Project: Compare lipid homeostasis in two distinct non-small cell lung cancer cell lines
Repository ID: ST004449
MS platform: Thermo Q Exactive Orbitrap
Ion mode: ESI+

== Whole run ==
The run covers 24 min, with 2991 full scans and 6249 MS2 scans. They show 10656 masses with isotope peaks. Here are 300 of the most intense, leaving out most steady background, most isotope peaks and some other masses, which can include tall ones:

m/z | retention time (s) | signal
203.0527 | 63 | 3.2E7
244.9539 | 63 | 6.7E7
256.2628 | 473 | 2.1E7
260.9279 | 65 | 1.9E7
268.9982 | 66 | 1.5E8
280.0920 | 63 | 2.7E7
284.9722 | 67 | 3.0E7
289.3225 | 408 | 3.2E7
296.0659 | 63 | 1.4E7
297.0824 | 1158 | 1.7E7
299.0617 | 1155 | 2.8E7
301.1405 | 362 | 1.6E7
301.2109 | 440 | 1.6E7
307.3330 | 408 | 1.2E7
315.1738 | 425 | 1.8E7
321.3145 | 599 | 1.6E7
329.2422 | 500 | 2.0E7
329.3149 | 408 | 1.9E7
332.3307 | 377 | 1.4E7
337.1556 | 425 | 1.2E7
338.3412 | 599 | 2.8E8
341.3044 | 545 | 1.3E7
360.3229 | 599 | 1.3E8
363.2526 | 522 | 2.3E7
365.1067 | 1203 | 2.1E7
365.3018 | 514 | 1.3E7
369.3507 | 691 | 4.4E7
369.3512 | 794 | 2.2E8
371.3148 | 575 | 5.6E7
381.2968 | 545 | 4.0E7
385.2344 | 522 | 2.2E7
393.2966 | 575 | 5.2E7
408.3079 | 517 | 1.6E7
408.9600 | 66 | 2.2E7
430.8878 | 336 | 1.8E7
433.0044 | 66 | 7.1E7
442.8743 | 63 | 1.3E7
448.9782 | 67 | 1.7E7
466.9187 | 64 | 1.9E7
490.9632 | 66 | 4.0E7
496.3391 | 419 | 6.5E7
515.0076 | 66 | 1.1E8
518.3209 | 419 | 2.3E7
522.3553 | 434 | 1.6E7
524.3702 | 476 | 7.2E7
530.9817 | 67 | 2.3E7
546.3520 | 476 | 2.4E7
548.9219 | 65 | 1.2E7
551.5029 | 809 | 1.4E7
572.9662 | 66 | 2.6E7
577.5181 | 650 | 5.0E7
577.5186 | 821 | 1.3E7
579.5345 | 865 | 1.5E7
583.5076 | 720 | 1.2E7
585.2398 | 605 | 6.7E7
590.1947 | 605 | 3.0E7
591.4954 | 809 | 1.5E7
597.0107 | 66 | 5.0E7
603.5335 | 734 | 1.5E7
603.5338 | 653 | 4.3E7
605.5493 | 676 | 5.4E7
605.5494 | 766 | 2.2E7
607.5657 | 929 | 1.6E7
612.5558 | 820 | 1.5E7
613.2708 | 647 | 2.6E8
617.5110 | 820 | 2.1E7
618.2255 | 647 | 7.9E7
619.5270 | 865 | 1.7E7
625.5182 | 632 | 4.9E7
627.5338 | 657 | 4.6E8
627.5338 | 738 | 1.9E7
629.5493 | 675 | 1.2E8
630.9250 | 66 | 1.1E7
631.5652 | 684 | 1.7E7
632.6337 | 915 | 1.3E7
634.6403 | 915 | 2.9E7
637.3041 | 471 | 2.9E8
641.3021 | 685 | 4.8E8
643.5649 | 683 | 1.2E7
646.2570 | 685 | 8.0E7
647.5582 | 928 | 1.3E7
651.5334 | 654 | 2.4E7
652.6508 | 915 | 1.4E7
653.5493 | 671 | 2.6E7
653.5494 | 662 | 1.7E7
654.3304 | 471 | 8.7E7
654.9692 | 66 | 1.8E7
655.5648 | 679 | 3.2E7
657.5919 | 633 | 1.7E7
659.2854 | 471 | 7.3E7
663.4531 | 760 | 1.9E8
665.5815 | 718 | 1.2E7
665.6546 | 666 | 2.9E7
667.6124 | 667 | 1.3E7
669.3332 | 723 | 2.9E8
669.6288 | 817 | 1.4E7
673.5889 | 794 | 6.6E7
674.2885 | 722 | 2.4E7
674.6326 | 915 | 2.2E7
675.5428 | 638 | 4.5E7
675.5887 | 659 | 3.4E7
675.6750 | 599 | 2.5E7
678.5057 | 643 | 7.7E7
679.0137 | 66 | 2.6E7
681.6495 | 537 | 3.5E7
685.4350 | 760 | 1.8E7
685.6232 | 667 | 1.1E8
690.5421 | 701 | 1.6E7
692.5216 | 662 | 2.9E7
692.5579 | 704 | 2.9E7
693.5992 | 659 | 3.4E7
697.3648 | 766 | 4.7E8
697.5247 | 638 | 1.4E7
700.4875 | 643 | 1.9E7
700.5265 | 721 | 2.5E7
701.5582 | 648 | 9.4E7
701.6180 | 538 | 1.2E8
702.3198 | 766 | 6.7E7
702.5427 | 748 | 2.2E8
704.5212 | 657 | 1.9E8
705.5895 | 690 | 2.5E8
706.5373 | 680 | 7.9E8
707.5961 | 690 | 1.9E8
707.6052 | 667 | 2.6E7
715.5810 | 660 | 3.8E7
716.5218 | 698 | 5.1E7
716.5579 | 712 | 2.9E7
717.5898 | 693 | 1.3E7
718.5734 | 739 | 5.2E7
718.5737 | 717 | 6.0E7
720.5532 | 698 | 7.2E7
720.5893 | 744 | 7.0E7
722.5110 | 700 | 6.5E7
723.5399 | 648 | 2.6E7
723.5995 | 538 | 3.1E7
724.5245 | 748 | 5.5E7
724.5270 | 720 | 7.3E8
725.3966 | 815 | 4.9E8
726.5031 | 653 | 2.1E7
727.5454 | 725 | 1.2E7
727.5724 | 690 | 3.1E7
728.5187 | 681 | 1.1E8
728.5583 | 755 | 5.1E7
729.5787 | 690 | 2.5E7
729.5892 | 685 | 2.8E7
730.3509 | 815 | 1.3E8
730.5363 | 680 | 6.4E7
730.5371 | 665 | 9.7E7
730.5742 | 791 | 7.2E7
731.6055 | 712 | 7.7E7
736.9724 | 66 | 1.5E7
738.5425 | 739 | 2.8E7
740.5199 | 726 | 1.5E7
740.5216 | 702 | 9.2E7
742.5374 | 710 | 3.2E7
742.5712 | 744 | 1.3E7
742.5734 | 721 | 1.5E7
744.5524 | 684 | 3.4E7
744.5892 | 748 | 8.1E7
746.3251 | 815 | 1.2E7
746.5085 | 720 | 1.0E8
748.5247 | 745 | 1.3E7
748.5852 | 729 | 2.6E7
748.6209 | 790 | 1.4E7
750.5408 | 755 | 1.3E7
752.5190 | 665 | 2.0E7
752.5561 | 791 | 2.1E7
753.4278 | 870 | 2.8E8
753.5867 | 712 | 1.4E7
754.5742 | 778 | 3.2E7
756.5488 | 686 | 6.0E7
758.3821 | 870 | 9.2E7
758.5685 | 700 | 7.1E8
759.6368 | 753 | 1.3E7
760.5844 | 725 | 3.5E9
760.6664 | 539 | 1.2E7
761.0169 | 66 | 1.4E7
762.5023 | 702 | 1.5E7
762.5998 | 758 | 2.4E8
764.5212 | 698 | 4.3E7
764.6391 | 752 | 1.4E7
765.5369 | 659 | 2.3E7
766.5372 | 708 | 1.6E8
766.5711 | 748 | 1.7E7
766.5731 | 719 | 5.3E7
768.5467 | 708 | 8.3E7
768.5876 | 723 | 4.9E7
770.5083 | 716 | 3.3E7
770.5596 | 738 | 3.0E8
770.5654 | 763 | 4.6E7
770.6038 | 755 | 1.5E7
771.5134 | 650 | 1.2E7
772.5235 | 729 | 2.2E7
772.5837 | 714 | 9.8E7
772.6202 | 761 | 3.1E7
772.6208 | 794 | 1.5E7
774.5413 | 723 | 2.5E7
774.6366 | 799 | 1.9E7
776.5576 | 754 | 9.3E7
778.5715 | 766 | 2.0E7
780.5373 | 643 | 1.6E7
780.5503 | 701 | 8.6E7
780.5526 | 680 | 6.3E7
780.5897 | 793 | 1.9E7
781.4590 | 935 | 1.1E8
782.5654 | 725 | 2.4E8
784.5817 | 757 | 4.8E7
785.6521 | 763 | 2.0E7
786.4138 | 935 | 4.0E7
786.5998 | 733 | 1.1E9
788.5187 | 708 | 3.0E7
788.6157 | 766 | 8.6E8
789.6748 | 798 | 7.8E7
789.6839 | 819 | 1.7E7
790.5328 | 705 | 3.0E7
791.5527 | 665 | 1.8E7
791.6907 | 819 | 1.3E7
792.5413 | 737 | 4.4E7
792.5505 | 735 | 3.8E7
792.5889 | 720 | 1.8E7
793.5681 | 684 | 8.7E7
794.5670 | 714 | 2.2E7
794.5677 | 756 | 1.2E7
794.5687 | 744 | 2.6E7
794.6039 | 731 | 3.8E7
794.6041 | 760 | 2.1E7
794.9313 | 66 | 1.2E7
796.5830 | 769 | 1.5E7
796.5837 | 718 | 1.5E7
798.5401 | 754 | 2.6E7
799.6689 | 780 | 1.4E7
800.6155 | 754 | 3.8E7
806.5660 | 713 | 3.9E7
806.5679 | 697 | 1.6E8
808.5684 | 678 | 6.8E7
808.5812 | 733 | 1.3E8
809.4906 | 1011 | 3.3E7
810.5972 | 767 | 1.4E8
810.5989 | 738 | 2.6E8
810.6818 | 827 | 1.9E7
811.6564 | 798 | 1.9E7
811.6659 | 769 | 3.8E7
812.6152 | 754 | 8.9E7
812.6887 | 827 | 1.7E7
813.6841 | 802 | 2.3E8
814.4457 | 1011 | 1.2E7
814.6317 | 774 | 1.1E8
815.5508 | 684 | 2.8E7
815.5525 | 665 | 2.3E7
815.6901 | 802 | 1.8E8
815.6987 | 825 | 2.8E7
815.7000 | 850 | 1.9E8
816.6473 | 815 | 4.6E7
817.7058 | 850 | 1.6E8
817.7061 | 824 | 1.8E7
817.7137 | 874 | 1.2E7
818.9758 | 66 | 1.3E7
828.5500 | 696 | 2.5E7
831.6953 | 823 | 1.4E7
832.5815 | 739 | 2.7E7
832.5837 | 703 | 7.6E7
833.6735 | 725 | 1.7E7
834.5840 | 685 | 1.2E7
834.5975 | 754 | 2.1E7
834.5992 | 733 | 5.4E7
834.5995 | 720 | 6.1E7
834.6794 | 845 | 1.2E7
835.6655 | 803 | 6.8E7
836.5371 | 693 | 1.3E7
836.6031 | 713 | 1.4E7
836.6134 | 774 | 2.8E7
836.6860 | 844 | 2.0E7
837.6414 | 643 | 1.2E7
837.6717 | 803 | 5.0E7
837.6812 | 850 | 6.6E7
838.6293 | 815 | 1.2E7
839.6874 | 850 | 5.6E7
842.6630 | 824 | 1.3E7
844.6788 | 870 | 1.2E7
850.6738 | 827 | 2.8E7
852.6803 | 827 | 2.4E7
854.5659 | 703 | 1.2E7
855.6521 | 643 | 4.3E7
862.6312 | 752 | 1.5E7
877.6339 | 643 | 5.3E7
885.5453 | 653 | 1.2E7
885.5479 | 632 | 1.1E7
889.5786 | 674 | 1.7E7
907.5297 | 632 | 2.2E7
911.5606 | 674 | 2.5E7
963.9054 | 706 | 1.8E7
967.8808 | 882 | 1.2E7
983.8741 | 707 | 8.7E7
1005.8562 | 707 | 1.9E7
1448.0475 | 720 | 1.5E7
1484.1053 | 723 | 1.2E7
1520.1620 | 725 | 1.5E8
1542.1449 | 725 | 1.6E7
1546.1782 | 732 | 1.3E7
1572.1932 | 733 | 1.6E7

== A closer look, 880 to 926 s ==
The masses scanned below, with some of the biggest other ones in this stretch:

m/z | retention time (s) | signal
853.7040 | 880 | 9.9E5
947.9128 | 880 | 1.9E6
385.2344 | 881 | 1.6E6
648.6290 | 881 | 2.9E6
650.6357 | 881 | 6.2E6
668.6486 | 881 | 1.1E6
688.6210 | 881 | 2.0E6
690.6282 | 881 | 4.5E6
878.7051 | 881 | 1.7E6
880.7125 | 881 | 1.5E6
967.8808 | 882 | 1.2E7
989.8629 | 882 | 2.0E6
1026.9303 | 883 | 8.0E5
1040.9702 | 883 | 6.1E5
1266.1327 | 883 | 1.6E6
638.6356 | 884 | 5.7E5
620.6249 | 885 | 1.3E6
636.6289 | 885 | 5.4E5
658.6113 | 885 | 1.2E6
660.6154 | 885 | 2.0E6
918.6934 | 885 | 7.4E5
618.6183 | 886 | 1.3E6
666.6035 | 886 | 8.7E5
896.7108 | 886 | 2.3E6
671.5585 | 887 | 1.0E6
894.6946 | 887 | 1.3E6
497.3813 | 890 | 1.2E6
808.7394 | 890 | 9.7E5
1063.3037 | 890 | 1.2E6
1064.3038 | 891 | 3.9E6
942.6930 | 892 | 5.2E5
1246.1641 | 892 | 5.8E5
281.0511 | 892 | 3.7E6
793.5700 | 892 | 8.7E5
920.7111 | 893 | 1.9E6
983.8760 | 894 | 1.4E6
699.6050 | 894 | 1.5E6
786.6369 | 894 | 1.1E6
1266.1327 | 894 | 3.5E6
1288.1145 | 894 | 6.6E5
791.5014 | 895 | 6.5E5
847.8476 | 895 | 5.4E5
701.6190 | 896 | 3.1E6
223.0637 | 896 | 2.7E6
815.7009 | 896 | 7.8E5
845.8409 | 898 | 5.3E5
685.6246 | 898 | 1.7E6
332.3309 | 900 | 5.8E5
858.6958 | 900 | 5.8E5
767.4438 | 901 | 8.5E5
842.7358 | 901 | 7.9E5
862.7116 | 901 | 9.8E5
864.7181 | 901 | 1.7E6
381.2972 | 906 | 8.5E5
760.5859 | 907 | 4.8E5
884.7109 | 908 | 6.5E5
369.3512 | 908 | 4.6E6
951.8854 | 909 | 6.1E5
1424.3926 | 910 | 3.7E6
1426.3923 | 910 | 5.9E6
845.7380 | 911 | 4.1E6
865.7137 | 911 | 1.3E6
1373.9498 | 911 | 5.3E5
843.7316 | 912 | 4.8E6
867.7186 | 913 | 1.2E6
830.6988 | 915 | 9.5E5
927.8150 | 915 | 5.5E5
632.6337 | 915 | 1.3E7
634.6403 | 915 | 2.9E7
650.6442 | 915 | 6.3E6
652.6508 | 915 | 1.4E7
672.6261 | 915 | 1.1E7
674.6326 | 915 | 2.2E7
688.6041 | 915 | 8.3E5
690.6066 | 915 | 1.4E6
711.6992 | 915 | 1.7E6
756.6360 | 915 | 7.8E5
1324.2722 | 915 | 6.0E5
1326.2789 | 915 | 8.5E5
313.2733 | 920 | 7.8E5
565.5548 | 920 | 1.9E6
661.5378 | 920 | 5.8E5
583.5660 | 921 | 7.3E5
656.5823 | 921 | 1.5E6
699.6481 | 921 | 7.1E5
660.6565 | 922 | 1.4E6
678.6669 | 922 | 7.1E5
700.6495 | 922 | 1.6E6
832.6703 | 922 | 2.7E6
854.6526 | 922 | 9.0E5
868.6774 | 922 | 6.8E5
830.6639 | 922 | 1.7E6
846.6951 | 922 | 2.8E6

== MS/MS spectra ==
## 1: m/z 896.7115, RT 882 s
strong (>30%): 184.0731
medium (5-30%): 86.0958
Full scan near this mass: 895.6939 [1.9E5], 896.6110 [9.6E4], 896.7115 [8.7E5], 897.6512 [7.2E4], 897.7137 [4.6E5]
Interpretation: phosphatidylcholine; PC 44:3; C52H98NO8P; [M+H]+.
Assigned peaks:
m/z 86.0958 C5H12N+
m/z 184.0731 C5H15NO4P+

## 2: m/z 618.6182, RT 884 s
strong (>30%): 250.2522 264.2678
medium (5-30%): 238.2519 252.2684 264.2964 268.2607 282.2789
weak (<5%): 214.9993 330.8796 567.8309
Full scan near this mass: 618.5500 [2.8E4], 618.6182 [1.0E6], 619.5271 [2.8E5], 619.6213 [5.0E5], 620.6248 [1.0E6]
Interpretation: Level 3: Cer 41:1;O2 | C41H81NO3 | [M+H-H2O]+.
Assigned peaks:
m/z 238.2519 C16H32N+
m/z 250.2522 C17H32N+
m/z 252.2684 C17H34N+
m/z 264.2678 C18H34N+
m/z 282.2789 C18H36NO+

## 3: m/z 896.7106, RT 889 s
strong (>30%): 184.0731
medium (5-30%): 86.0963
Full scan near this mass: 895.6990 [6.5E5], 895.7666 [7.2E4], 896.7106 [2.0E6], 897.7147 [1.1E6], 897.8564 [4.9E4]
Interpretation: [M+H]+ of PC 44:3, C52H98NO8P (rule-based lipid annotation).
Assigned peaks:
m/z 86.0963 C5H12N+
m/z 184.0731 C5H15NO4P+

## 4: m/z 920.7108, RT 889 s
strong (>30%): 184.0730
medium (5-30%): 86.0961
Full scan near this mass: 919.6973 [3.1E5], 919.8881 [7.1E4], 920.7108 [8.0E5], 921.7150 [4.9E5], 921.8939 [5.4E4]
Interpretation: Lipid: PC 46:5 (C54H98NO8P, [M+H]+).
Assigned peaks:
m/z 86.0961 C5H12N+
m/z 184.0730 C5H15NO4P+

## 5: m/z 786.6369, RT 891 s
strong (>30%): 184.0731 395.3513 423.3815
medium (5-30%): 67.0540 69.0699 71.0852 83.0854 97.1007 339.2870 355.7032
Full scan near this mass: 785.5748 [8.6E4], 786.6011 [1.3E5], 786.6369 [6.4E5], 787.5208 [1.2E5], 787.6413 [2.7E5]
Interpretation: Composition C45H89NO7P+; not identified further. (p = 0.99).
Assigned peaks:
m/z 67.0540 C5H7+
m/z 69.0699 C5H9+
m/z 71.0852 C5H11+
m/z 83.0854 C6H11+
m/z 97.1007 C7H13+
m/z 184.0731 C5H15NO4P+
m/z 395.3513 C25H47O3+
m/z 423.3815 C27H51O3+

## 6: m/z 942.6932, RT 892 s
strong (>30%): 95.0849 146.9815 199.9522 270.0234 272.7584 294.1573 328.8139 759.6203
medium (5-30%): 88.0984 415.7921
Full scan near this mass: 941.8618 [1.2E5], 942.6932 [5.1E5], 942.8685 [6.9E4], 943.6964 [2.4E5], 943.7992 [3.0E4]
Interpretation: Comes out with scan 4, and the two masses fit one molecule, C54H98NO8P, as [M+H]+ there and [M+Na]+ here. So this ion is probably C54H98NNaO8P+.

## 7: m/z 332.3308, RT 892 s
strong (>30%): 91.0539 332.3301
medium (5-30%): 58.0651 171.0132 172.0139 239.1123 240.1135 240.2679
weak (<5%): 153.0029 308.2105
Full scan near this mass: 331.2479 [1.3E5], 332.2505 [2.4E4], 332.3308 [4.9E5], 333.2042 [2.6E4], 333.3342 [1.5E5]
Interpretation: [M]+ of C23H42N: Benzyl-dimethyl-tetradecylammonium, CCCCCCCCCCCCCC[N+](C)(C)Cc1ccccc1, or an isomer much like it. (p = 0.98).
Possible structures for C23H42N [M]+ (probability):
Benzyl-dimethyl-tetradecylammonium, CCCCCCCCCCCCCC[N+](C)(C)Cc1ccccc1, p=0.48
something else, p=0.52
Assigned peaks:
m/z 58.0651 C3H8N+
m/z 91.0539 C7H7+
m/z 240.2679 C16H34N+
m/z 332.3301 C23H42N+ (precursor)

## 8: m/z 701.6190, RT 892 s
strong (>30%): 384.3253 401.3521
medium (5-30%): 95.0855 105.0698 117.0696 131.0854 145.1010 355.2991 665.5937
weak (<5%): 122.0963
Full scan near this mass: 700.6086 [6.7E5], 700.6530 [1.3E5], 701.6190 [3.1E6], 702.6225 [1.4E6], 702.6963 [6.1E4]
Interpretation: Ion formula probably C44H81N2O4+. (p = 0.67). Class: Fatty Acyls.
Possible structures for C44H80N2O4 [M+H]+ (probability):
CCCCCCC(O)CCCCCCCCCCC(=O)NCc1cccc(CNC(=O)CCCCCCCCCCC(O)CCCCCC)c1, p=0.47
something else, p=0.53
Assigned peaks:
m/z 95.0855 C7H11+
m/z 105.0698 C8H9+
m/z 117.0696 C9H9+
m/z 122.0963 C8H12N+
m/z 131.0854 C10H11+
m/z 145.1010 C11H13+
m/z 355.2991 C25H39O+
m/z 384.3253 C26H42NO+
m/z 401.3521 C26H45N2O+

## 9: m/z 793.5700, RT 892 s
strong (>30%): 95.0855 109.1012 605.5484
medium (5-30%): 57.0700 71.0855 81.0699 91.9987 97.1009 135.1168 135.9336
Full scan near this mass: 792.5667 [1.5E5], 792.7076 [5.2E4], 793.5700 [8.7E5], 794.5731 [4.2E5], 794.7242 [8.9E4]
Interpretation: Low-mass fragments fit 135.1168 C10H15+, 109.1012 C8H13+, 97.1009 C7H13+, 95.0855 C7H11+, 81.0699 C6H9+, 71.0855 C5H11+, 57.0700 C4H9+.

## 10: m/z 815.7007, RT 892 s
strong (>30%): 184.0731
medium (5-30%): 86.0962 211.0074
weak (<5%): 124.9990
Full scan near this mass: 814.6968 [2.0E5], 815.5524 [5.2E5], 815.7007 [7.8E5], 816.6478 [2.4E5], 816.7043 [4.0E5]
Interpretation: sphingomyelin; SM 42:1;O2; C47H95N2O6P; [M+H]+.
Assigned peaks:
m/z 86.0962 C5H12N+
m/z 124.9990 C2H6O4P+
m/z 184.0731 C5H15NO4P+

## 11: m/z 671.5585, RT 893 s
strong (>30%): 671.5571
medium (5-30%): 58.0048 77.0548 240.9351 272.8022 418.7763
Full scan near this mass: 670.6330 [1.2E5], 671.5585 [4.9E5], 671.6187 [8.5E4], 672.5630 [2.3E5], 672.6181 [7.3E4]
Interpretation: Reads as inorganic or metal-containing ion. (p = 0.65)

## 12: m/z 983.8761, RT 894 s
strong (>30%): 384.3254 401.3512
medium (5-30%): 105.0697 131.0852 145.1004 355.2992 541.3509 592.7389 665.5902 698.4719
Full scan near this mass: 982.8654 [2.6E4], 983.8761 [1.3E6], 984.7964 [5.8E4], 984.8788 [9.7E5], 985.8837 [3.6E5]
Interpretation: Low-mass fragments fit 145.1004 C11H13+, 131.0852 C10H11+, 105.0697 C8H9+.

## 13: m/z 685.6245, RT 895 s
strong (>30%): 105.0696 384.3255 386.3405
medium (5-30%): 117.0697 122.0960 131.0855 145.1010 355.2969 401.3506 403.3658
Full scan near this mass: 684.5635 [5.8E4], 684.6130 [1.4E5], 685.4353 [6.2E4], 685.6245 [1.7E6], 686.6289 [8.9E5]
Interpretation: Ion formula probably C44H81N2O3+. (p = 0.67).
Possible structures for C44H80N2O3 [M+H]+ (probability):
CCCCCCCCCCCCCCCCCC(=O)NCc1cccc(CNC(=O)CCCCCCCCCCC(O)CCCCCC)c1, p=0.15
CCCCCCCCCCCCCCCCCC(=O)NCc1ccc(CNC(=O)CCCCCCCCCCC(O)CCCCCC)cc1 (in silico), p=0.04
something else, p=0.81
Assigned peaks:
m/z 105.0696 C8H9+
m/z 117.0697 C9H9+
m/z 122.0960 C8H12N+
m/z 131.0855 C10H11+
m/z 145.1010 C11H13+
m/z 384.3255 C26H42NO+
m/z 386.3405 C26H44NO+
m/z 401.3506 C26H45N2O+

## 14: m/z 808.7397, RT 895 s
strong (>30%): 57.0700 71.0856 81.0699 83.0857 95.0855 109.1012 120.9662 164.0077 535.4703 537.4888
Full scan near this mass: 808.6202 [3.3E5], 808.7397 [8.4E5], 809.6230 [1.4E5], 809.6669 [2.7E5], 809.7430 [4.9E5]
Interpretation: Ion formula probably C50H98NO6+.
Assigned peaks:
m/z 57.0700 C4H9+
m/z 71.0856 C5H11+
m/z 81.0699 C6H9+
m/z 83.0857 C6H11+
m/z 95.0855 C7H11+
m/z 109.1012 C8H13+
m/z 535.4703 C34H63O4+
m/z 537.4888 C34H65O4+

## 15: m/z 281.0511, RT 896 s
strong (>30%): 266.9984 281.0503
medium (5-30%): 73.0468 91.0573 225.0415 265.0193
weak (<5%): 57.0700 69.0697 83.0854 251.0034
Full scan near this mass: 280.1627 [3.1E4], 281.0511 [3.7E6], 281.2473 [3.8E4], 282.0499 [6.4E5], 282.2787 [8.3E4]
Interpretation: Reads as siloxane background ion. (p = 0.95)

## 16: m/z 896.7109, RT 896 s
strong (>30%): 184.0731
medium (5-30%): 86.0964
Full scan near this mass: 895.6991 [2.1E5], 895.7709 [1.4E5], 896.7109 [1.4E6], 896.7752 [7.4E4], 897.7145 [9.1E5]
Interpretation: Lipid: PC 44:3 (C52H98NO8P, [M+H]+). Only the total of carbons and double bonds is known.
Assigned peaks:
m/z 86.0964 C5H12N+
m/z 184.0731 C5H15NO4P+

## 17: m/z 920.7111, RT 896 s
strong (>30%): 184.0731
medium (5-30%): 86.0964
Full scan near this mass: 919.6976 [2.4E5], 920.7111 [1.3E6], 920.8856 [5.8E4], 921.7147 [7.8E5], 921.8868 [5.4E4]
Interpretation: phosphatidylcholine; PC 46:5; C54H98NO8P; [M+H]+.
Assigned peaks:
m/z 86.0964 C5H12N+
m/z 184.0731 C5H15NO4P+

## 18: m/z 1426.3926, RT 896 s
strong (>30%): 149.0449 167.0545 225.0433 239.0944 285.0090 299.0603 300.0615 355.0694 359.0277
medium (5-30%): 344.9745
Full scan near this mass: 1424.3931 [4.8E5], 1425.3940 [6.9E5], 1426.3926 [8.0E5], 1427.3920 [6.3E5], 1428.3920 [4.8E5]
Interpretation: Reads as siloxane background ion. (p = 0.95)

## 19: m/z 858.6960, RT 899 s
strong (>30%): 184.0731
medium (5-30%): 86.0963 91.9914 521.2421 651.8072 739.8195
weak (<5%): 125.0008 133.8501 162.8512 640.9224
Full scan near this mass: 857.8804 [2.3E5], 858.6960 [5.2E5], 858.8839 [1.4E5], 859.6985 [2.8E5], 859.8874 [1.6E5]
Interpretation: Fragments are those of a phosphatidylcholine. Mass fits PC 41:1, C49H96NO8P, as [M+H]+.
Assigned peaks:
m/z 86.0963 C5H12N+
m/z 184.0731 C5H15NO4P+

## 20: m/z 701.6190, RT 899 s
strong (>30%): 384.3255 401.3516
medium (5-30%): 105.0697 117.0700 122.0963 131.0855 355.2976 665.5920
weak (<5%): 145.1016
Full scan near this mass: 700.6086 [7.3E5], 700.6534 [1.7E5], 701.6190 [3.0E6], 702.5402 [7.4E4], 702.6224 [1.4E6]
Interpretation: Ion formula probably C44H81N2O4+. (p = 0.67). Class: Fatty Acyls.
Possible structures for C44H80N2O4 [M+H]+ (probability):
CCCCCCC(O)CCCCCCCCCCC(=O)NCc1cccc(CNC(=O)CCCCCCCCCCC(O)CCCCCC)c1, p=0.47
something else, p=0.53
Assigned peaks:
m/z 105.0697 C8H9+
m/z 117.0700 C9H9+
m/z 122.0963 C8H12N+
m/z 131.0855 C10H11+
m/z 145.1016 C11H13+
m/z 355.2976 C25H39O+
m/z 384.3255 C26H42NO+
m/z 401.3516 C26H45N2O+

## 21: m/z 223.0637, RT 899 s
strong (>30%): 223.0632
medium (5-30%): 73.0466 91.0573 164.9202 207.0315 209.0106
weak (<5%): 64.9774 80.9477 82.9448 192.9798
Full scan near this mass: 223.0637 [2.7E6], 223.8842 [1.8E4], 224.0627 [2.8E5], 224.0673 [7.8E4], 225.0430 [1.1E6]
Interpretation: Reads as siloxane background ion. (p = 0.95)

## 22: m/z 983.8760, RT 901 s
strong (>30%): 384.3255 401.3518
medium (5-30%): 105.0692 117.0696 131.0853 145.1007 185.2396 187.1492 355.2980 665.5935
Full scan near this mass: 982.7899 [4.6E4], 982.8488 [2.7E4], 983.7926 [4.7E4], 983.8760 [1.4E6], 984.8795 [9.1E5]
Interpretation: Low-mass fragments fit 145.1007 C11H13+, 131.0853 C10H11+, 117.0696 C9H9+, 105.0692 C8H9+.

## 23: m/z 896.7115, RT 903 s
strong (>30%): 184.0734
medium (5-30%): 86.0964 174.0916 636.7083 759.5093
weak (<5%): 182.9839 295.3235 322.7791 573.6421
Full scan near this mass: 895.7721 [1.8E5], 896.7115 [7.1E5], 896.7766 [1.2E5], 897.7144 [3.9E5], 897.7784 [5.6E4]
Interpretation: Lipid: PC 44:3 (C52H98NO8P, [M+H]+).
Assigned peaks:
m/z 86.0964 C5H12N+
m/z 174.0916 C11H12NO+
m/z 182.9839 C7H4O4P+
m/z 184.0734 C5H15NO4P+

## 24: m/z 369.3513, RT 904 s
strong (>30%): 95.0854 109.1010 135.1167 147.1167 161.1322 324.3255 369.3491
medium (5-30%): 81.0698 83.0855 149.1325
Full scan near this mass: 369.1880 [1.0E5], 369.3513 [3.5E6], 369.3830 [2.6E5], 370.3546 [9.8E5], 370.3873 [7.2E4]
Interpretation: Composition C27H45+; not identified further. (p = 1.00).
Assigned peaks:
m/z 81.0698 C6H9+
m/z 83.0855 C6H11+
m/z 95.0854 C7H11+
m/z 109.1010 C8H13+
m/z 135.1167 C10H15+
m/z 147.1167 C11H15+
m/z 149.1325 C11H17+
m/z 161.1322 C12H17+
m/z 369.3491 C27H45+ (precursor)

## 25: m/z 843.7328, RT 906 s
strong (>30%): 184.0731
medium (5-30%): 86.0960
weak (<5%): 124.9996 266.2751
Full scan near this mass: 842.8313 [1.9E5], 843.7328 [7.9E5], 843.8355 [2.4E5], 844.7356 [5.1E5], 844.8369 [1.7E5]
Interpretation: SM 44:1;O2, C49H99N2O6P, [M+H]+; sphingomyelin by its class-specific fragments. Only the total of carbons and double bonds is known.
Assigned peaks:
m/z 86.0960 C5H12N+
m/z 124.9996 C2H6O4P+
m/z 184.0731 C5H15NO4P+

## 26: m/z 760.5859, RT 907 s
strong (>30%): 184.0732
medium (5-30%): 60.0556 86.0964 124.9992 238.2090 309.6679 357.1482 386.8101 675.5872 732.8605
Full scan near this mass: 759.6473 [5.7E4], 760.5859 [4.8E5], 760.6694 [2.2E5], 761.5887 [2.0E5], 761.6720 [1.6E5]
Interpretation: PC 34:1, C42H82NO8P, [M+H]+; phosphatidylcholine by its class-specific fragments.
Assigned peaks:
m/z 86.0964 C5H12N+
m/z 124.9992 C2H6O4P+
m/z 184.0732 C5H15NO4P+

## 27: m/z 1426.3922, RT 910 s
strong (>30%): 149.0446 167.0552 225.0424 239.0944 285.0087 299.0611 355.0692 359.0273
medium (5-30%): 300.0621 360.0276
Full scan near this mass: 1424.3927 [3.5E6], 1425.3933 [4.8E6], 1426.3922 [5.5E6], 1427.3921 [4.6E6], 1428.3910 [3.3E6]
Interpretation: Reads as siloxane background ion. (p = 0.95)

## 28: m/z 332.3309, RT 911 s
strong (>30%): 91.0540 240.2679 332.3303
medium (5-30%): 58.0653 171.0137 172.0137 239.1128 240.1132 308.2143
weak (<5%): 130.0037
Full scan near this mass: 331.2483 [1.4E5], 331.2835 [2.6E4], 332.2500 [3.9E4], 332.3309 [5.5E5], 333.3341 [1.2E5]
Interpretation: [M]+ of C23H42N: Benzyl-dimethyl-tetradecylammonium, CCCCCCCCCCCCCC[N+](C)(C)Cc1ccccc1, or an isomer much like it. (p = 0.98). Class: Benzene and substituted derivatives.
Possible structures for C23H42N [M]+ (probability):
Benzyl-dimethyl-tetradecylammonium, CCCCCCCCCCCCCC[N+](C)(C)Cc1ccccc1, p=0.48
something else, p=0.52
Assigned peaks:
m/z 58.0653 C3H8N+
m/z 91.0540 C7H7+
m/z 240.2679 C16H34N+
m/z 332.3303 C23H42N+ (precursor)

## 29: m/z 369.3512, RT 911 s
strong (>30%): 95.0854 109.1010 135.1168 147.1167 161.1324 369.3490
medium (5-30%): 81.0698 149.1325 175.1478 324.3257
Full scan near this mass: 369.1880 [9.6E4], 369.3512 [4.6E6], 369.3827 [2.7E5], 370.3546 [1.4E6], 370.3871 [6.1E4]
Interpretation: Composition C27H45+; not identified further. (p = 1.00). Class: Steroids and steroid derivatives.
Assigned peaks:
m/z 81.0698 C6H9+
m/z 95.0854 C7H11+
m/z 109.1010 C8H13+
m/z 135.1168 C10H15+
m/z 147.1167 C11H15+
m/z 149.1325 C11H17+
m/z 161.1324 C12H17+
m/z 175.1478 C13H19+
m/z 369.3490 C27H45+ (precursor)

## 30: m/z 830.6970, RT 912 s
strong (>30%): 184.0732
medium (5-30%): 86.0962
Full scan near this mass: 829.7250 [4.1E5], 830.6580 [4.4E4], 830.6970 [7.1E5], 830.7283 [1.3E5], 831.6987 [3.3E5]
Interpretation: Level 3: PC O-40:1 | C48H96NO7P | [M+H]+.
Assigned peaks:
m/z 86.0962 C5H12N+
m/z 184.0732 C5H15NO4P+

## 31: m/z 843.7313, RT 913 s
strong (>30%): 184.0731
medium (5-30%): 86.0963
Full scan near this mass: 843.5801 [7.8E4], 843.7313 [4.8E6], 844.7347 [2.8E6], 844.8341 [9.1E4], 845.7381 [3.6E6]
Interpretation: Lipid: SM 44:1;O2 (C49H99N2O6P, [M+H]+).
Assigned peaks:
m/z 86.0963 C5H12N+
m/z 184.0731 C5H15NO4P+

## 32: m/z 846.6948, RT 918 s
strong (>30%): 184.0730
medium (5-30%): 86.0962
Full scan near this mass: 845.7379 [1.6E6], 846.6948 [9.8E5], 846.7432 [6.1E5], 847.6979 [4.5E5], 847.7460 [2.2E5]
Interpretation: [M+H]+ of PC 40:0, C48H96NO8P (rule-based lipid annotation).
Assigned peaks:
m/z 86.0962 C5H12N+
m/z 184.0730 C5H15NO4P+

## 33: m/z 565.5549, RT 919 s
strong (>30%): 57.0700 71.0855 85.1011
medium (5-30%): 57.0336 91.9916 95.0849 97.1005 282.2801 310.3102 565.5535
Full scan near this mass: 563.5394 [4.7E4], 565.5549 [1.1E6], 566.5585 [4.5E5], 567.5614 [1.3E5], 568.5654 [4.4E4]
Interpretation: Composition C37H73O3+; not identified further. This ion alone may not settle the call. (p = 0.96).
Assigned peaks:
m/z 57.0336 C3H5O+
m/z 57.0700 C4H9+
m/z 71.0855 C5H11+
m/z 85.1011 C6H13+
m/z 95.0849 C7H11+
m/z 97.1005 C7H13+
m/z 565.5535 C37H73O3+ (precursor)

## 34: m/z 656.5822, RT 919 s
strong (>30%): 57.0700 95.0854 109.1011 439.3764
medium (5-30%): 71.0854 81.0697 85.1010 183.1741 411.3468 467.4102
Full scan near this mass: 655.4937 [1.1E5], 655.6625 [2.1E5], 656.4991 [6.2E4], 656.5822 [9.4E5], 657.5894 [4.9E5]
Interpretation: [M+NH4]+ of TG 36:0, C39H74O6 (rule-based lipid annotation).
Assigned peaks:
m/z 57.0700 C4H9+
m/z 71.0854 C5H11+
m/z 81.0697 C6H9+
m/z 85.1010 C6H13+
m/z 95.0854 C7H11+
m/z 109.1011 C8H13+
m/z 183.1741 C12H23O+
m/z 411.3468 C25H47O4+
m/z 439.3764 C27H51O4+
m/z 467.4102 C29H55O4+

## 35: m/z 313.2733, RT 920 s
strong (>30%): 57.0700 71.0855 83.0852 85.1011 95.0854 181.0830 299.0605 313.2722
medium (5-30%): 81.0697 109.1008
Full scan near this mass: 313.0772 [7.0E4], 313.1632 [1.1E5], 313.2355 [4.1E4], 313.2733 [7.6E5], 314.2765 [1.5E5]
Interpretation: Composition C19H37O3+; not identified further. (p = 1.00).
Assigned peaks:
m/z 57.0700 C4H9+
m/z 71.0855 C5H11+
m/z 81.0697 C6H9+
m/z 83.0852 C6H11+
m/z 85.1011 C6H13+
m/z 95.0854 C7H11+
m/z 109.1008 C8H13+
m/z 313.2722 C19H37O3+ (precursor)

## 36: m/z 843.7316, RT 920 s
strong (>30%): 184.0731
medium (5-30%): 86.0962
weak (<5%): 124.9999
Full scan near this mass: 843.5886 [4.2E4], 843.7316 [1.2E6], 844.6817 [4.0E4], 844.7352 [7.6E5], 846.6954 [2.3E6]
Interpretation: sphingomyelin; SM 44:1;O2; C49H99N2O6P; [M+H]+.
Assigned peaks:
m/z 86.0962 C5H12N+
m/z 124.9999 C2H6O4P+
m/z 184.0731 C5H15NO4P+

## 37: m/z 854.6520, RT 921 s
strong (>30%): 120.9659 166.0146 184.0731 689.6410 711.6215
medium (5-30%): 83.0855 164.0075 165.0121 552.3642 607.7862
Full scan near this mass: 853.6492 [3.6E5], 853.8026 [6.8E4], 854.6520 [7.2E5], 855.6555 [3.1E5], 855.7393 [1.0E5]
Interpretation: Low-mass fragments fit 83.0855 C6H11+.

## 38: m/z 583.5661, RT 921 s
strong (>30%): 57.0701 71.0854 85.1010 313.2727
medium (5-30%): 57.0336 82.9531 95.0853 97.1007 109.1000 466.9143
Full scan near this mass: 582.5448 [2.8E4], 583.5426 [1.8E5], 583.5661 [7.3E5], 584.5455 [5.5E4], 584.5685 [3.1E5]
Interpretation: Composition C37H75O4+; not identified further. (p = 1.00).
Assigned peaks:
m/z 57.0336 C3H5O+
m/z 57.0701 C4H9+
m/z 71.0854 C5H11+
m/z 85.1010 C6H13+
m/z 95.0853 C7H11+
m/z 97.1007 C7H13+
m/z 109.1000 C8H13+
m/z 313.2727 C19H37O3+

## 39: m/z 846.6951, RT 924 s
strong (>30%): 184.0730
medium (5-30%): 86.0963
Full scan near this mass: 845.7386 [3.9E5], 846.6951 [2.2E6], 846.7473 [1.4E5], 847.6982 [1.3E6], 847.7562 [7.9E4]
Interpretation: Fragments are those of a phosphatidylcholine. Mass fits PC 40:0, C48H96NO8P, as [M+H]+. Sum composition; the individual chains are not resolved.
Assigned peaks:
m/z 86.0963 C5H12N+
m/z 184.0730 C5H15NO4P+

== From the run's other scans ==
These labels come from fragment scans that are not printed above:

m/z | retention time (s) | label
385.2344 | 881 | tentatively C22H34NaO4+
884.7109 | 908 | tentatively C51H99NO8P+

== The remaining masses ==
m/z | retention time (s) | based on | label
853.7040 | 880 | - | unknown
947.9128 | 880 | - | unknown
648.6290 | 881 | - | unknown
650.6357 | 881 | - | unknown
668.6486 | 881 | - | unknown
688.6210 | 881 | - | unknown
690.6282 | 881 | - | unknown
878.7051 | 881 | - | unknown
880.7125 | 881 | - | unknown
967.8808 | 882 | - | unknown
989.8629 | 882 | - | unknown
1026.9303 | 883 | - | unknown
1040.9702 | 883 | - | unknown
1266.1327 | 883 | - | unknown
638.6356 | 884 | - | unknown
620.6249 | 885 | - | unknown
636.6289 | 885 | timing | probably [M+H]+ of the molecule that gives 618.6183 (Cer 41:1;O2)
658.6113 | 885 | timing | probably [M+Na]+ of the molecule that gives 618.6183 (Cer 41:1;O2)
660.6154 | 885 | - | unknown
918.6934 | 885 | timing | probably [M+Na]+ of the molecule that gives 896.7108 (PC 44:3)
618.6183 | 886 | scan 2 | Cer 41:1;O2, C41H81NO3 [M+H-H2O]+
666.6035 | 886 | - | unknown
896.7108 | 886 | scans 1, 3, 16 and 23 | PC 44:3, C52H98NO8P [M+H]+
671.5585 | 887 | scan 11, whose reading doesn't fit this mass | unknown
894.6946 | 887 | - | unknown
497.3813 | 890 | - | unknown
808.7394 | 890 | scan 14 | tentatively C50H98NO6+
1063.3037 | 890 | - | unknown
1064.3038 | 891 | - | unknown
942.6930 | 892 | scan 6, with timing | probably [M+Na]+ of the molecule that gives 920.7111 (PC 46:5)
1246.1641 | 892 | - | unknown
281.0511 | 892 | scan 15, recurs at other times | probably a siloxane background ion (perhaps background, or a peak's tail)
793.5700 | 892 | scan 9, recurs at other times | unknown (perhaps background, or a peak's tail)
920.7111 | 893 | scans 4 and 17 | PC 46:5, C54H98NO8P [M+H]+
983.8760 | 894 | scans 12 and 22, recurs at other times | unknown (perhaps background, or a peak's tail)
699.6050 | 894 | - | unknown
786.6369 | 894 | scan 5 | C45H89NO7P+
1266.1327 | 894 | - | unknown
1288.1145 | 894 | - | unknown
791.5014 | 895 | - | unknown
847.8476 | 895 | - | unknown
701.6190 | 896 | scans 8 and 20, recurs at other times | tentatively C44H81N2O4+ (perhaps background, or a peak's tail)
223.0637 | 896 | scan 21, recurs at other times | probably a siloxane background ion (perhaps background, or a peak's tail)
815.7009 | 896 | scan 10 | SM 42:1;O2, C47H95N2O6P [M+H]+
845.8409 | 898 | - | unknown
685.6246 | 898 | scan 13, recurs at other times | tentatively C44H81N2O3+ (perhaps background, or a peak's tail)
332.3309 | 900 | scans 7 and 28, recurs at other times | Benzyl-dimethyl-tetradecylammonium or an isomer, C23H42N [M]+, usually a lab contaminant (perhaps background, or a peak's tail)
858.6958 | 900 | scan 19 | PC 41:1, C49H96NO8P [M+H]+
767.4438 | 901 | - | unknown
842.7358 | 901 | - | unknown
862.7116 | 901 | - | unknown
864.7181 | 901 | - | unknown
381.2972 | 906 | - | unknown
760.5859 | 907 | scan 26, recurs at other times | PC 34:1, C42H82NO8P [M+H]+ (perhaps background, or a peak's tail)
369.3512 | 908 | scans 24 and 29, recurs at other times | C27H45+ (perhaps background, or a peak's tail)
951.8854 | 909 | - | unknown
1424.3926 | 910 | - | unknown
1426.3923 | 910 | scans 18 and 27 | probably a siloxane background ion
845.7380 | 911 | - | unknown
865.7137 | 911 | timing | probably [M+Na]+ of the molecule that gives 843.7316 (SM 44:1;O2)
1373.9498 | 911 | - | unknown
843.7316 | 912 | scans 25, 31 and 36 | SM 44:1;O2, C49H99N2O6P [M+H]+
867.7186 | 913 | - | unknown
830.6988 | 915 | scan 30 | PC O-40:1, C48H96NO7P [M+H]+
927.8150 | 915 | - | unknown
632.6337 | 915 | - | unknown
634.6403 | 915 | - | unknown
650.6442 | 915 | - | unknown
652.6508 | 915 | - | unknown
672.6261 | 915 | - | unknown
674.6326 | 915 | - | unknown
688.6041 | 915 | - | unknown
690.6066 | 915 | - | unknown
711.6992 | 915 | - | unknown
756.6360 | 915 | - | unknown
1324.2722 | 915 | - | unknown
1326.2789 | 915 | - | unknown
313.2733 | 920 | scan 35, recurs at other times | C19H37O3+ (perhaps background, or a peak's tail)
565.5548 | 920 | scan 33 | probably C37H73O3+
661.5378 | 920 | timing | probably [M+Na]+ of the molecule that gives 656.5823 (TG 36:0)
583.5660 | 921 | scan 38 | C37H75O4+
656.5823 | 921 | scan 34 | TG 36:0, C39H74O6 [M+NH4]+
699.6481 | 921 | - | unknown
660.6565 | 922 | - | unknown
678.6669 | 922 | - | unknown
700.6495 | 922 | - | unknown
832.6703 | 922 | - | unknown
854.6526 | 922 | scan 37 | unknown
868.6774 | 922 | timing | probably [M+Na]+ of the molecule that gives 846.6951 (PC 40:0)
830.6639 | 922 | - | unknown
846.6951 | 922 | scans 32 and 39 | PC 40:0, C48H96NO8P [M+H]+

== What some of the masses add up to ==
- At 886 s, 2 masses probably come from one molecule, PC 44:3 (C52H98NO8P): 896.7108 [M+H]+ and 918.6934 [M+Na]+.
- At 886 s, 3 masses probably come from one molecule, Cer 41:1;O2 (C41H81NO3): 618.6183 [M+H-H2O]+, 636.6289 [M+H]+ and 658.6113 [M+Na]+.
- At 893 s, 2 masses probably come from one molecule, PC 46:5 (C54H98NO8P): 920.7111 [M+H]+ and 942.6930 [M+Na]+.
- At 912 s, 2 masses probably come from one molecule, SM 44:1;O2 (C49H99N2O6P): 843.7316 [M+H]+ and 865.7137 [M+Na]+.
- At 921 s, 2 masses probably come from one molecule, TG 36:0 (C39H74O6): 656.5823 [M+NH4]+ and 661.5378 [M+Na]+.
- At 922 s, 2 masses probably come from one molecule, PC 40:0 (C48H96NO8P): 846.6951 [M+H]+ and 868.6774 [M+Na]+.